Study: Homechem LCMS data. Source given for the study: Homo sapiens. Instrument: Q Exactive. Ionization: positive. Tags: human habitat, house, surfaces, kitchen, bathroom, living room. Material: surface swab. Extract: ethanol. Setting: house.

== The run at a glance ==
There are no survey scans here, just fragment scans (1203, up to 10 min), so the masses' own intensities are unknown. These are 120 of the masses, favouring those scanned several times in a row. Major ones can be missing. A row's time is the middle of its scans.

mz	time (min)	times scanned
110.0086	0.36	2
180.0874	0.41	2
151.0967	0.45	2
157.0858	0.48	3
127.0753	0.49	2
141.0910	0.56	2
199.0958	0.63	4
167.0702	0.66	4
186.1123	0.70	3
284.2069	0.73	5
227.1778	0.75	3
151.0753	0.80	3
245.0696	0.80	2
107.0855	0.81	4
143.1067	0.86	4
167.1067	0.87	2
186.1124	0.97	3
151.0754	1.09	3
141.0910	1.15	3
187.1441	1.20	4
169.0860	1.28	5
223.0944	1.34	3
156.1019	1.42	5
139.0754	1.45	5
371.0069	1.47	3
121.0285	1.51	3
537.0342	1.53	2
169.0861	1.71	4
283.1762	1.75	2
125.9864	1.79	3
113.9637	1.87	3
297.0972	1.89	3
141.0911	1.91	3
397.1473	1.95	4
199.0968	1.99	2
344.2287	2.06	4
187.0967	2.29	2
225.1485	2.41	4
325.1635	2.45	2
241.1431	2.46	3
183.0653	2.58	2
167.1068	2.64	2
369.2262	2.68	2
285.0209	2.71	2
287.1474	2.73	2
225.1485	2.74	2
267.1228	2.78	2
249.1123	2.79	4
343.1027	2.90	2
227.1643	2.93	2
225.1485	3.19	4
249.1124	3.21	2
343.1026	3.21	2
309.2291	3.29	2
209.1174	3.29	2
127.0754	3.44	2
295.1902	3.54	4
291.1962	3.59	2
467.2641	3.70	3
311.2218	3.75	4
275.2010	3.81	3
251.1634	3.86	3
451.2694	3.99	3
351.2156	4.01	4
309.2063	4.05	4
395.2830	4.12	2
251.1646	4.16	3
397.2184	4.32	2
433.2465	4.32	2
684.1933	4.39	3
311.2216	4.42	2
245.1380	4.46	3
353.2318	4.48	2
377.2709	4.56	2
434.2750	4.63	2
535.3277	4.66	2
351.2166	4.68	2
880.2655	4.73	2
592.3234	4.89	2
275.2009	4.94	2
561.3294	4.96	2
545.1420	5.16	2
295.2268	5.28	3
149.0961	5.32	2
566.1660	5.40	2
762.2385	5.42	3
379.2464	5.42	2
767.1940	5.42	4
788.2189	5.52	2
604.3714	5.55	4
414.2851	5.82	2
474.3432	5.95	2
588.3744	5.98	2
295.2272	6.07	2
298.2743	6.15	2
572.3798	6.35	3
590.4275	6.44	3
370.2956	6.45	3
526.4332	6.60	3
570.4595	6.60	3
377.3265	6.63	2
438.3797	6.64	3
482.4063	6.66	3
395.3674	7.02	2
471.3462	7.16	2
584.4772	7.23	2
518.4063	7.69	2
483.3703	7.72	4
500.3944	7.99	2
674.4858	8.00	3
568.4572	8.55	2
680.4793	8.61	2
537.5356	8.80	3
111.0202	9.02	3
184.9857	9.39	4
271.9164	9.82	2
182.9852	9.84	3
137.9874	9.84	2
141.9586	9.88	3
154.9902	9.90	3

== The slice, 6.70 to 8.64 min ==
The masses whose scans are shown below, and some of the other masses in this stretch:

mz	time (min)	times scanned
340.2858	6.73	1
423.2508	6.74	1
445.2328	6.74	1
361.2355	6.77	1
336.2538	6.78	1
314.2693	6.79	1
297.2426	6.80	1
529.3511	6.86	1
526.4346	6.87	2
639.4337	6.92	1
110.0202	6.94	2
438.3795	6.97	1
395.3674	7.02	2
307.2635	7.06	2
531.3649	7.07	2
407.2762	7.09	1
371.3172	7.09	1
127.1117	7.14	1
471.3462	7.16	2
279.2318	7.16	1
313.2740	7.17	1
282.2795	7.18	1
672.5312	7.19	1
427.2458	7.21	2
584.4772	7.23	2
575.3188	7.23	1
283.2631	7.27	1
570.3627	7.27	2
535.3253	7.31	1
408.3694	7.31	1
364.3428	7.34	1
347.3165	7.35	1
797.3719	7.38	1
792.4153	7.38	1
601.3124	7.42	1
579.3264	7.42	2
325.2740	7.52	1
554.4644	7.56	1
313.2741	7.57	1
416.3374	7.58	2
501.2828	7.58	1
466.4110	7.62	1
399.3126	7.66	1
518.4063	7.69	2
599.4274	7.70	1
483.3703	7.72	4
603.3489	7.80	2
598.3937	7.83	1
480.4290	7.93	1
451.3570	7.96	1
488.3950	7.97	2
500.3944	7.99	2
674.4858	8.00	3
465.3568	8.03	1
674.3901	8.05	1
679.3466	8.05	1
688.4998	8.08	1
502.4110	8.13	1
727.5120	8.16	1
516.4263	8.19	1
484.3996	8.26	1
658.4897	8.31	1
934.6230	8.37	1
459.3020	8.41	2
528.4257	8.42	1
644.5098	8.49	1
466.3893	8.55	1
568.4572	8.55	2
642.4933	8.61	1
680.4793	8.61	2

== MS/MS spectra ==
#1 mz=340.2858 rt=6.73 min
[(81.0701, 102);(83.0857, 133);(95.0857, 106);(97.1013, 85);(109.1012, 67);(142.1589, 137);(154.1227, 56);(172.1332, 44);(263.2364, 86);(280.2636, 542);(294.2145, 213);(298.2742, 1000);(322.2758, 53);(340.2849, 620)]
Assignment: Tentative composition C20H38NO3+.
Annotated peaks: m/z 81.0701 C6H9+; m/z 83.0857 C6H11+; m/z 95.0857 C7H11+; m/z 97.1013 C7H13+; m/z 109.1012 C8H13+; m/z 142.1589 C9H20N+; m/z 154.1227 C9H16NO+; m/z 172.1332 C9H18NO2+; m/z 263.2364 C18H31O+ loss of C2H7NO2; m/z 280.2636 C18H34NO+ loss of C2H4O2; m/z 298.2742 C18H36NO2+ loss of C2H2O; m/z 340.2849 precursor

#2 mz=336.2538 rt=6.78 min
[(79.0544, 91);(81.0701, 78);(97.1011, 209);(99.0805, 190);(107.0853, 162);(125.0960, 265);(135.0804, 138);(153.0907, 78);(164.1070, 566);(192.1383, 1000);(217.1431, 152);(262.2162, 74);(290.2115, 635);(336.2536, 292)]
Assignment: Ion formula C20H34NO3+; adduct and structure open.
Annotated peaks: m/z 79.0544 C6H7+; m/z 81.0701 C6H9+; m/z 97.1011 C7H13+; m/z 99.0805 C6H11O+; m/z 107.0853 C8H11+; m/z 125.0960 C8H13O+; m/z 135.0804 C9H11O+; m/z 153.0907 C9H13O2+; m/z 164.1070 C10H14NO+; m/z 192.1383 C12H18NO+; m/z 262.2162 C17H28NO+ loss of C3H6O2; m/z 290.2115 C18H28NO2+ loss of C2H6O; m/z 336.2536 precursor

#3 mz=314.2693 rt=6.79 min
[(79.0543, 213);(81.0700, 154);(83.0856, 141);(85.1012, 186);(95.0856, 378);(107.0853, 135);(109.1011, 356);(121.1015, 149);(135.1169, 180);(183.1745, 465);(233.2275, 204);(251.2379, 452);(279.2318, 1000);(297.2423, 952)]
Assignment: Ion formula C18H36NO3+; adduct and structure open.
Annotated peaks: m/z 79.0543 C6H7+; m/z 81.0700 C6H9+; m/z 83.0856 C6H11+; m/z 85.1012 C6H13+; m/z 95.0856 C7H11+; m/z 107.0853 C8H11+; m/z 109.1011 C8H13+; m/z 121.1015 C9H13+; m/z 135.1169 C10H15+; m/z 183.1745 C12H23O+; m/z 233.2275 C17H29+; m/z 251.2379 C17H31O+ loss of CH5NO2; m/z 279.2318 C18H31O2+ loss of H2O + NH3; m/z 297.2423 C18H33O3+ loss of NH3

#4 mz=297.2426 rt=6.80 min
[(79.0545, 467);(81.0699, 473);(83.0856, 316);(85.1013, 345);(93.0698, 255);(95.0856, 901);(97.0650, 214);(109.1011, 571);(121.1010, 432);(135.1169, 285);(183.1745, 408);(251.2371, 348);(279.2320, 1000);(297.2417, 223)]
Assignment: Ion formula C18H33O3+; adduct and structure open.
Annotated peaks: m/z 79.0545 C6H7+; m/z 81.0699 C6H9+; m/z 83.0856 C6H11+; m/z 85.1013 C6H13+; m/z 93.0698 C7H9+; m/z 95.0856 C7H11+; m/z 97.0650 C6H9O+; m/z 109.1011 C8H13+; m/z 121.1010 C9H13+; m/z 135.1169 C10H15+; m/z 183.1745 C12H23O+; m/z 251.2371 C17H31O+ loss of CH2O2; m/z 279.2320 C18H31O2+ loss of H2O; m/z 297.2417 precursor

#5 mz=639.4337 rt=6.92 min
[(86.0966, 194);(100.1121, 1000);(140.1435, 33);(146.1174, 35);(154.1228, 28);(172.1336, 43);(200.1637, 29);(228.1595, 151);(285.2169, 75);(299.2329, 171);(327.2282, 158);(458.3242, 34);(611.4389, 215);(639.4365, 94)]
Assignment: Ion C33H59N4O8+, likely [M+H]+ of C33H58N4O8; structure open. Class: Peptidomimetics.
Annotated peaks: m/z 86.0966 C5H12N+; m/z 100.1121 C6H14N+; m/z 172.1336 C9H18NO2+; m/z 228.1595 C12H22NO3+; m/z 285.2169 C15H29N2O3+; m/z 299.2329 C16H31N2O3+; m/z 327.2282 C17H31N2O4+; m/z 611.4389 C32H59N4O7+ loss of CO; m/z 639.4365 precursor

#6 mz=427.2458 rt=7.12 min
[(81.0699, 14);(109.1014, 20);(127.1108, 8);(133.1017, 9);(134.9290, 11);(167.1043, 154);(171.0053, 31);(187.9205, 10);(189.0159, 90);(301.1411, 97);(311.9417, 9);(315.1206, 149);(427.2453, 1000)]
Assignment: Ion C24H36NaO5+, likely [M+Na]+ of C24H36O5; structure open. Class: Benzene and substituted derivatives.
Annotated peaks: m/z 81.0699 C6H9+; m/z 109.1014 C8H13+; m/z 127.1108 C8H15O+; m/z 133.1017 C10H13+; m/z 167.1043 C8H16NaO2+; m/z 189.0159 C8H6NaO4+; m/z 301.1411 C16H22NaO4+; m/z 315.1206 C16H20NaO5+; m/z 427.2453 precursor
Ranked candidates for C24H36O5 [M+Na]+: CCCCC(CC)COC(=O)c1ccccc1C(=O)OCC(CC)CCC(C)=O (in silico), p=8%; 2-O-octanoyl 1-O-octyl benzene-1,2-dicarboxylate, CCCCCCCCOC(=O)c1ccccc1C(=O)OC(=O)CCCCCCC, p=5%; something else, p=87%

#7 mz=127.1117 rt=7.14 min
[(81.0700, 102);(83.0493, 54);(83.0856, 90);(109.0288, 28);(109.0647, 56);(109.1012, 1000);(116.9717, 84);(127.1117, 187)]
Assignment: Ion formula C8H15O+; adduct and structure open.
Annotated peaks: m/z 81.0700 C6H9+ loss of C2H6O; m/z 83.0493 C5H7O+ loss of C3H8; m/z 83.0856 C6H11+ loss of C2H4O; m/z 109.1012 C8H13+ loss of H2O; m/z 127.1117 precursor

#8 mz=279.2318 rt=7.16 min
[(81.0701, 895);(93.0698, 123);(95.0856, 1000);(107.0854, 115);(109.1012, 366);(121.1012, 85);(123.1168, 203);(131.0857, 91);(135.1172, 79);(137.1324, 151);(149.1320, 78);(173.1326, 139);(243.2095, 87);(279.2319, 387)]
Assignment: C18H30O2, [M+H]+: FA 18:3 or an isomer (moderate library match). Belongs to fatty acid.
Annotated peaks: m/z 81.0701 C6H9+; m/z 93.0698 C7H9+; m/z 95.0856 C7H11+; m/z 107.0854 C8H11+; m/z 109.1012 C8H13+; m/z 121.1012 C9H13+; m/z 123.1168 C9H15+; m/z 131.0857 C10H11+; m/z 135.1172 C10H15+; m/z 137.1324 C10H17+; m/z 149.1320 C11H17+; m/z 279.2319 precursor

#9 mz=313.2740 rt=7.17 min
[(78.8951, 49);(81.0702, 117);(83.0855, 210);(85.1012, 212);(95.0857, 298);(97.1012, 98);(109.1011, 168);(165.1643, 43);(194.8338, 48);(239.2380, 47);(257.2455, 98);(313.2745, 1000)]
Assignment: Ion formula C19H37O3+; adduct and structure open. Class: Glycerolipids.
Annotated peaks: m/z 81.0702 C6H9+; m/z 83.0855 C6H11+; m/z 85.1012 C6H13+; m/z 95.0857 C7H11+; m/z 97.1012 C7H13+; m/z 109.1011 C8H13+; m/z 165.1643 C12H21+; m/z 239.2380 C16H31O+ loss of C3H6O2; m/z 313.2745 precursor

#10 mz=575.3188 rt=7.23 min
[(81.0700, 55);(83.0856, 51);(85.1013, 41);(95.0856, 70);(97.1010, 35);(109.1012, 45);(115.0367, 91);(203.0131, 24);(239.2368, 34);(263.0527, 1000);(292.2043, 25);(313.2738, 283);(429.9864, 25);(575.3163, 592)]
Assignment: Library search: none. No formula scored well. Fragments with one fitting formula: 95.0856 C7H11+, 83.0856 C6H11+, 81.0700 C6H9+.

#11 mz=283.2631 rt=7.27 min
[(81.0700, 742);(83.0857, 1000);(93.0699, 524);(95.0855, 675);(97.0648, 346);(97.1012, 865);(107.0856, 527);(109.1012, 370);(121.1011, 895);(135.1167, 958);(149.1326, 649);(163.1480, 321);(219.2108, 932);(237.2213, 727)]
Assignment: Level 3: C18H34O2 | [M+H]+ | FA 18:1 or isomer. Double-bond position and branching are not determined. (fatty acid).
Annotated peaks: m/z 81.0700 C6H9+; m/z 83.0857 C6H11+; m/z 93.0699 C7H9+; m/z 95.0855 C7H11+; m/z 97.0648 C6H9O+; m/z 97.1012 C7H13+; m/z 107.0856 C8H11+; m/z 109.1012 C8H13+; m/z 121.1011 C9H13+; m/z 135.1167 C10H15+; m/z 149.1326 C11H17+; m/z 219.2108 C16H27+

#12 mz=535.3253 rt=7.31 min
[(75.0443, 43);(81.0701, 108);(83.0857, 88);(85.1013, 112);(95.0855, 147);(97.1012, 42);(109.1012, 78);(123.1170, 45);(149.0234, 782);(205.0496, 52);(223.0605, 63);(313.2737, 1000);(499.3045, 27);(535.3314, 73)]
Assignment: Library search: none. Candidate ion formulas, none certain: C30H47O8+ 0.27. Fragments with one fitting formula: 109.1012 C8H13+, 95.0855 C7H11+, 85.1013 C6H13+, 83.0857 C6H11+, 81.0701 C6H9+.

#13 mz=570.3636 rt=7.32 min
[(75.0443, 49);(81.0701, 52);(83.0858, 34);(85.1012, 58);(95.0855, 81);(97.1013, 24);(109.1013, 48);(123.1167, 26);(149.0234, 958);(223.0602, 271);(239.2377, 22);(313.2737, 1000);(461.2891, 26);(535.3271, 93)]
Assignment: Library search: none. No formula scored well. Fragments with one fitting formula: 95.0855 C7H11+, 85.1012 C6H13+, 81.0701 C6H9+.

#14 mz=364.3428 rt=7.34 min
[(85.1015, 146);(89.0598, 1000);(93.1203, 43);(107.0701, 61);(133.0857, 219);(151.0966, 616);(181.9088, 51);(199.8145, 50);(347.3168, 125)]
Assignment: [M+NH4]+ of C20H42O4; a weak lead is 2-[2-(2-tetradecoxyethoxy)ethoxy]ethanol, CCCCCCCCCCCCCCOCCOCCOCCO or something close to it. Class: Organooxygen compounds.
Annotated peaks: m/z 85.1015 C6H13+; m/z 107.0701 C4H11O3+; m/z 151.0966 C6H15O4+; m/z 347.3168 C20H43O4+ loss of NH3

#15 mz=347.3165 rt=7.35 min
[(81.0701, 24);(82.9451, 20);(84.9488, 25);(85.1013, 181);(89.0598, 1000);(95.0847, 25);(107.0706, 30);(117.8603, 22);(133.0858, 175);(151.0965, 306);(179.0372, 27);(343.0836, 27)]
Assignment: Appears at about the same time as scan 14, and together they fit one molecule, C20H42O4, as [M+NH4]+ there and [M+H]+ here. The ion is then C20H43O4+.
Annotated peaks: m/z 85.1013 C6H13+; m/z 151.0965 C6H15O4+
Ranked candidates for C20H42O4 [M+H]+: 2-[2-(2-tetradecoxyethoxy)ethoxy]ethanol, CCCCCCCCCCCCCCOCCOCCOCCO, p=59%; something else, p=41%

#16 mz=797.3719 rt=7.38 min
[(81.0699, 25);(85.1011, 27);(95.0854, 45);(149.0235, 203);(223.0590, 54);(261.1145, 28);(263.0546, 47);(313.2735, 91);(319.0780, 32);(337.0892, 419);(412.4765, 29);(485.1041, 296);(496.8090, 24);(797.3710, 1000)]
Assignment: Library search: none. No formula scored well. Fragments with one fitting formula: 95.0854 C7H11+, 85.1011 C6H13+, 81.0699 C6H9+.

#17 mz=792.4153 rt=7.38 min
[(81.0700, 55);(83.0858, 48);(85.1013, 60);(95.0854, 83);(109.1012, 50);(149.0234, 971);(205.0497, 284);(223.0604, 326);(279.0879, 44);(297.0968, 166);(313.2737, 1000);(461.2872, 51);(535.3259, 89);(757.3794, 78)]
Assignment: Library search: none. No formula scored well. Fragments with one fitting formula: 95.0854 C7H11+, 85.1013 C6H13+, 81.0700 C6H9+.

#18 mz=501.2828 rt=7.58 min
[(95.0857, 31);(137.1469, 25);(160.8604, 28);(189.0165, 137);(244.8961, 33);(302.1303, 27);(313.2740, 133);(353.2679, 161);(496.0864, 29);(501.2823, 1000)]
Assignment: Tentative composition C27H42NaO7+. This ion alone may not settle the call.
Annotated peaks: m/z 95.0857 C7H11+; m/z 189.0165 C8H6NaO4+; m/z 313.2740 C19H37O3+; m/z 501.2823 precursor

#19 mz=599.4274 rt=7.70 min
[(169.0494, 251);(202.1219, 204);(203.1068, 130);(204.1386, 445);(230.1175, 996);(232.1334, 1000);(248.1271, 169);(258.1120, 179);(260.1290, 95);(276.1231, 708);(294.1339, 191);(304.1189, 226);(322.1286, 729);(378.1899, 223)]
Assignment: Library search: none. No formula scored well.

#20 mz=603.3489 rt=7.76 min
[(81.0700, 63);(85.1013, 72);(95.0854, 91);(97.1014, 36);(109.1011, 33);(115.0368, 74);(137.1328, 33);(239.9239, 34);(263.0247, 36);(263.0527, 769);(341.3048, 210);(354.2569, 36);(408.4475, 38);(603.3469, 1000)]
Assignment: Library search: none. No formula scored well. Fragments with one fitting formula: 95.0854 C7H11+, 85.1013 C6H13+, 81.0700 C6H9+.

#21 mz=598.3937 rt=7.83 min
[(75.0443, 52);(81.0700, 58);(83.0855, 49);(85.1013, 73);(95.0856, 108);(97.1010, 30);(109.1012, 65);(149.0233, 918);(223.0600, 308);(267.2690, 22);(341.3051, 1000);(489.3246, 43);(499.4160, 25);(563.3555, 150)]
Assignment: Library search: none. No formula scored well. Mass differences fit H2O + NH3 to 563.3555. Fragments with one fitting formula: 109.1012 C8H13+, 95.0856 C7H11+, 85.1013 C6H13+, 81.0700 C6H9+, 75.0443 C3H7O2+.

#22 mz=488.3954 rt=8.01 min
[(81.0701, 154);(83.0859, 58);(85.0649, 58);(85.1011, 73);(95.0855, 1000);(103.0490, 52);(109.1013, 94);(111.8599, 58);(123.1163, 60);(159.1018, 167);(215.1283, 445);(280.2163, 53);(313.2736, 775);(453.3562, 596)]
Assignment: Ion formula C27H54NO6+; adduct and structure open. Class: Glycerolipids.
Annotated peaks: m/z 81.0701 C6H9+; m/z 83.0859 C6H11+; m/z 85.0649 C5H9O+; m/z 85.1011 C6H13+; m/z 95.0855 C7H11+; m/z 109.1013 C8H13+; m/z 123.1163 C9H15+; m/z 159.1018 C8H15O3+; m/z 215.1283 C11H19O4+; m/z 313.2736 C19H37O3+; m/z 453.3562 C27H49O5+ loss of H2O + NH3

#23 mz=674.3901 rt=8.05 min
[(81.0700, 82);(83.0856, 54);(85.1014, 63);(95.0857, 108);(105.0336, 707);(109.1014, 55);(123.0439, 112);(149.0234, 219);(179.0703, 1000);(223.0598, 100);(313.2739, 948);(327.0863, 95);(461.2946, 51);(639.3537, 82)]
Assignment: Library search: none. Candidate ion formulas, none certain: C37H56NO10+ 0.68. If right, neutral C37H52O10, [M+NH4]+. Under C37H56NO10+: fragments: 639.3537 C37H51O9+, 327.0863 C18H15O6+, 313.2739 C19H37O3+, 223.0598 C11H11O5+, 179.0703 C10H11O3+, 149.0234 C8H5O3+, 123.0439 C7H7O2+, 109.1014 C8H13+, 105.0336 C7H5O+, 95.0857 C7H11+, 85.1014 C6H13+, 83.0856 C6H11+, 81.0700 C6H9+.

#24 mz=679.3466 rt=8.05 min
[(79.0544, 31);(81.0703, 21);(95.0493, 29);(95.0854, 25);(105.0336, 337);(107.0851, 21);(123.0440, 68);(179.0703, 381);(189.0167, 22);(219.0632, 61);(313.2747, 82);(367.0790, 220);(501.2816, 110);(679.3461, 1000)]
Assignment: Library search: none. Candidate ion formulas, none certain: C37H52NaO10+ 0.51. If right, neutral C37H52O10, [M+Na]+. Under C37H52NaO10+: fragment formulas: 501.2816 C27H42NaO7+, 367.0790 C18H16NaO7+, 313.2747 C19H37O3+, 219.0632 C10H12NaO4+, 189.0167 C8H6NaO4+, 179.0703 C10H11O3+, 123.0440 C7H7O2+, 107.0851 C8H11+, 105.0336 C7H5O+, 95.0854 C7H11+, 95.0493 C6H7O+, 81.0703 C6H9+, 79.0544 C6H7+.

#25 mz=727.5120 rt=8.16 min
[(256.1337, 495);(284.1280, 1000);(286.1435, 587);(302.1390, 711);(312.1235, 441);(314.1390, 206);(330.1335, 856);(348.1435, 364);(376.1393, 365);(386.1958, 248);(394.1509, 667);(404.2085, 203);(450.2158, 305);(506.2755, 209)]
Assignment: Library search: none. Candidate ion formulas, none certain: C39H71N2O10+ 0.09.

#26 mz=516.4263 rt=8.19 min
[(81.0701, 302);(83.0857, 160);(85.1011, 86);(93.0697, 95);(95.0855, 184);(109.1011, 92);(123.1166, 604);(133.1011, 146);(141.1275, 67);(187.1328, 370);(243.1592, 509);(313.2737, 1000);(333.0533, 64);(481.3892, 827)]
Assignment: Ion formula C29H58NO6+; adduct and structure open. Class: Glycerolipids.
Annotated peaks: m/z 81.0701 C6H9+; m/z 83.0857 C6H11+; m/z 85.1011 C6H13+; m/z 93.0697 C7H9+; m/z 95.0855 C7H11+; m/z 109.1011 C8H13+; m/z 123.1166 C9H15+; m/z 133.1011 C10H13+; m/z 141.1275 C9H17O+; m/z 187.1328 C10H19O3+; m/z 243.1592 C13H23O4+; m/z 313.2737 C19H37O3+; m/z 481.3892 C29H53O5+ loss of H2O + NH3

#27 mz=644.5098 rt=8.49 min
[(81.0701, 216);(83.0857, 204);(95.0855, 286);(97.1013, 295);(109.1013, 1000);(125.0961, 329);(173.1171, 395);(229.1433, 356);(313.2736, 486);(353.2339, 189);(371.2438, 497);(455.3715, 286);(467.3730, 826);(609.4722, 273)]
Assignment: Tentative composition C36H70NO8+.
Annotated peaks: m/z 81.0701 C6H9+; m/z 83.0857 C6H11+; m/z 95.0855 C7H11+; m/z 97.1013 C7H13+; m/z 109.1013 C8H13+; m/z 125.0961 C8H13O+; m/z 173.1171 C9H17O3+; m/z 229.1433 C12H21O4+; m/z 313.2736 C19H37O3+; m/z 353.2339 C20H33O5+; m/z 371.2438 C20H35O6+; m/z 455.3715 C27H51O5+; m/z 467.3730 C28H51O5+; m/z 609.4722 C36H65O7+ loss of H2O + NH3

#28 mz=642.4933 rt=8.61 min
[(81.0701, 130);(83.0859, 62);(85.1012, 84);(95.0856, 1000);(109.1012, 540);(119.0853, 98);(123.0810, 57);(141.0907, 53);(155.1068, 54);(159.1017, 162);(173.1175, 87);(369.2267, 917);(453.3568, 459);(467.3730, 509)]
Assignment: Ion C36H68NO8+, likely [M+NH4]+ of C36H64O8; structure open. Class: Glycerolipids.
Annotated peaks: m/z 81.0701 C6H9+; m/z 83.0859 C6H11+; m/z 85.1012 C6H13+; m/z 95.0856 C7H11+; m/z 109.1012 C8H13+; m/z 119.0853 C9H11+; m/z 123.0810 C8H11O+; m/z 141.0907 C8H13O2+; m/z 155.1068 C9H15O2+; m/z 159.1017 C8H15O3+; m/z 173.1175 C9H17O3+; m/z 369.2267 C20H33O6+; m/z 453.3568 C27H49O5+; m/z 467.3730 C28H51O5+

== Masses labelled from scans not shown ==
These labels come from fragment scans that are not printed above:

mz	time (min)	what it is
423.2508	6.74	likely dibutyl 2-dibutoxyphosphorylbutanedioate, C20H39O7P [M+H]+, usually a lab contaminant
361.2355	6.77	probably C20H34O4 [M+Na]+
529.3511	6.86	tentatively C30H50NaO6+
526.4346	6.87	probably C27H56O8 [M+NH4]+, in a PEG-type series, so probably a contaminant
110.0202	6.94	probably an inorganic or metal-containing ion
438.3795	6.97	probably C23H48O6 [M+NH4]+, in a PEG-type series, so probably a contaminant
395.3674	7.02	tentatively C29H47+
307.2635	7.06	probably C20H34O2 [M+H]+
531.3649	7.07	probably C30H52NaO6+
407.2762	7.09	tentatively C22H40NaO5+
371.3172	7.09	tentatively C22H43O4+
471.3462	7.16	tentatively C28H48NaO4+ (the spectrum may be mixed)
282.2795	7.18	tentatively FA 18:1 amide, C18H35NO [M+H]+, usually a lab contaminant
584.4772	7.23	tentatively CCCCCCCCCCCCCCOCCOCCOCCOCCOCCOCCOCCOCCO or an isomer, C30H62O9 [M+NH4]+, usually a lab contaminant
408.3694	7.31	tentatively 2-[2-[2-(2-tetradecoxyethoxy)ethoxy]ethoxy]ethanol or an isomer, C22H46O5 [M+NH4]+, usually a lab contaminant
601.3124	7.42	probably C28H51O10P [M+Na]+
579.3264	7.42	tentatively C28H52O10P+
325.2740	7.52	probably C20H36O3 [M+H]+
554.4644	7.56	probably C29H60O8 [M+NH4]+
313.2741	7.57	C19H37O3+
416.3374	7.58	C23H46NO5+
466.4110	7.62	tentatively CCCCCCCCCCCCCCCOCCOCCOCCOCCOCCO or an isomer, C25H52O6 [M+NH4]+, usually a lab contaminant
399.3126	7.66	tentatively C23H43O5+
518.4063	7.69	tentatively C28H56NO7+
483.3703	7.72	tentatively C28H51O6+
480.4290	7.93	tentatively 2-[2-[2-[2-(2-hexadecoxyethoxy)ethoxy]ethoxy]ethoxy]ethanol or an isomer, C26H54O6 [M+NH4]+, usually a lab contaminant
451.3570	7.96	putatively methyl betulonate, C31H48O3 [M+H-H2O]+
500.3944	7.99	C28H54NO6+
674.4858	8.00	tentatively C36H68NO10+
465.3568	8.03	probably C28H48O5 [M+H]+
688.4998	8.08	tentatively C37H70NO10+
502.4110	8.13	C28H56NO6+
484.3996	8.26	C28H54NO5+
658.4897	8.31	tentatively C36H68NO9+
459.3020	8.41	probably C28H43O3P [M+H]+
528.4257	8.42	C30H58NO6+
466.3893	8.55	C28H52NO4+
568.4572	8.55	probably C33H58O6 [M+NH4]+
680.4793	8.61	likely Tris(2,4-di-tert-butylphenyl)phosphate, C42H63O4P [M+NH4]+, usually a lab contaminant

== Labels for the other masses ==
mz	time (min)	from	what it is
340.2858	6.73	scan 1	tentatively C20H38NO3+
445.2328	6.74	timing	probably [M+Na]+ of the molecule that gives 423.2508 (likely dibutyl 2-dibutoxyphosphorylbutanedioate), usually a lab contaminant
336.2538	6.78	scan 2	C20H34NO3+
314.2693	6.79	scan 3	C18H36NO3+
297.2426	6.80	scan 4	C18H33O3+
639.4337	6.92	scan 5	probably C33H58N4O8 [M+H]+
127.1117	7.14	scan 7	C8H15O+
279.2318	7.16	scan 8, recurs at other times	tentatively FA 18:3 or an isomer, C18H30O2 [M+H]+ (perhaps background, or a peak's tail)
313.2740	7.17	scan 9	C19H37O3+
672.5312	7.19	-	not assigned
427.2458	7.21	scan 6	probably C24H36O5 [M+Na]+
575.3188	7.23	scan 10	not assigned
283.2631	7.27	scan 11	tentatively FA 18:1 or an isomer, C18H34O2 [M+H]+
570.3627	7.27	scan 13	not assigned
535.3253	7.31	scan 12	not assigned
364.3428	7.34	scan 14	tentatively 2-[2-(2-tetradecoxyethoxy)ethoxy]ethanol or an isomer, C20H42O4 [M+NH4]+, usually a lab contaminant
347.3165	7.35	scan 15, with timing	probably [M+H]+ of the molecule that gives 364.3428 (tentatively 2-[2-(2-tetradecoxyethoxy)ethoxy]ethanol or an isomer), usually a lab contaminant
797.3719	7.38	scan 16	not assigned
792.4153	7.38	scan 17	not assigned
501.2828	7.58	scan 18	tentatively C27H42NaO7+
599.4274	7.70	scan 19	not assigned
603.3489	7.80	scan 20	not assigned
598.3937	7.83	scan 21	not assigned
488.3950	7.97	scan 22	C27H54NO6+
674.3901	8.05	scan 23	not assigned
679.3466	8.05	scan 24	not assigned
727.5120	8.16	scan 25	not assigned
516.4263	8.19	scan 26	C29H58NO6+
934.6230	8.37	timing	probably [2M+NH4]+ of the molecule that gives 459.3020 (C28H43O3P)
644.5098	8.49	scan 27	tentatively C36H70NO8+
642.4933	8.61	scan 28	probably C36H64O8 [M+NH4]+

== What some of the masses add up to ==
- At 6.74 min, 2 masses probably come from one molecule, likely dibutyl 2-dibutoxyphosphorylbutanedioate (C20H39O7P), usually a lab contaminant: 423.2508 [M+H]+ and 445.2328 [M+Na]+.
- At 7.34 min, 2 masses probably come from one molecule, tentatively 2-[2-(2-tetradecoxyethoxy)ethoxy]ethanol or an isomer (C20H42O4), usually a lab contaminant: 364.3428 [M+NH4]+ and 347.3165 [M+H]+.
- At 8.41 min, 2 masses probably come from one molecule, C28H43O3P: 459.3020 [M+H]+ and 934.6230 [2M+NH4]+.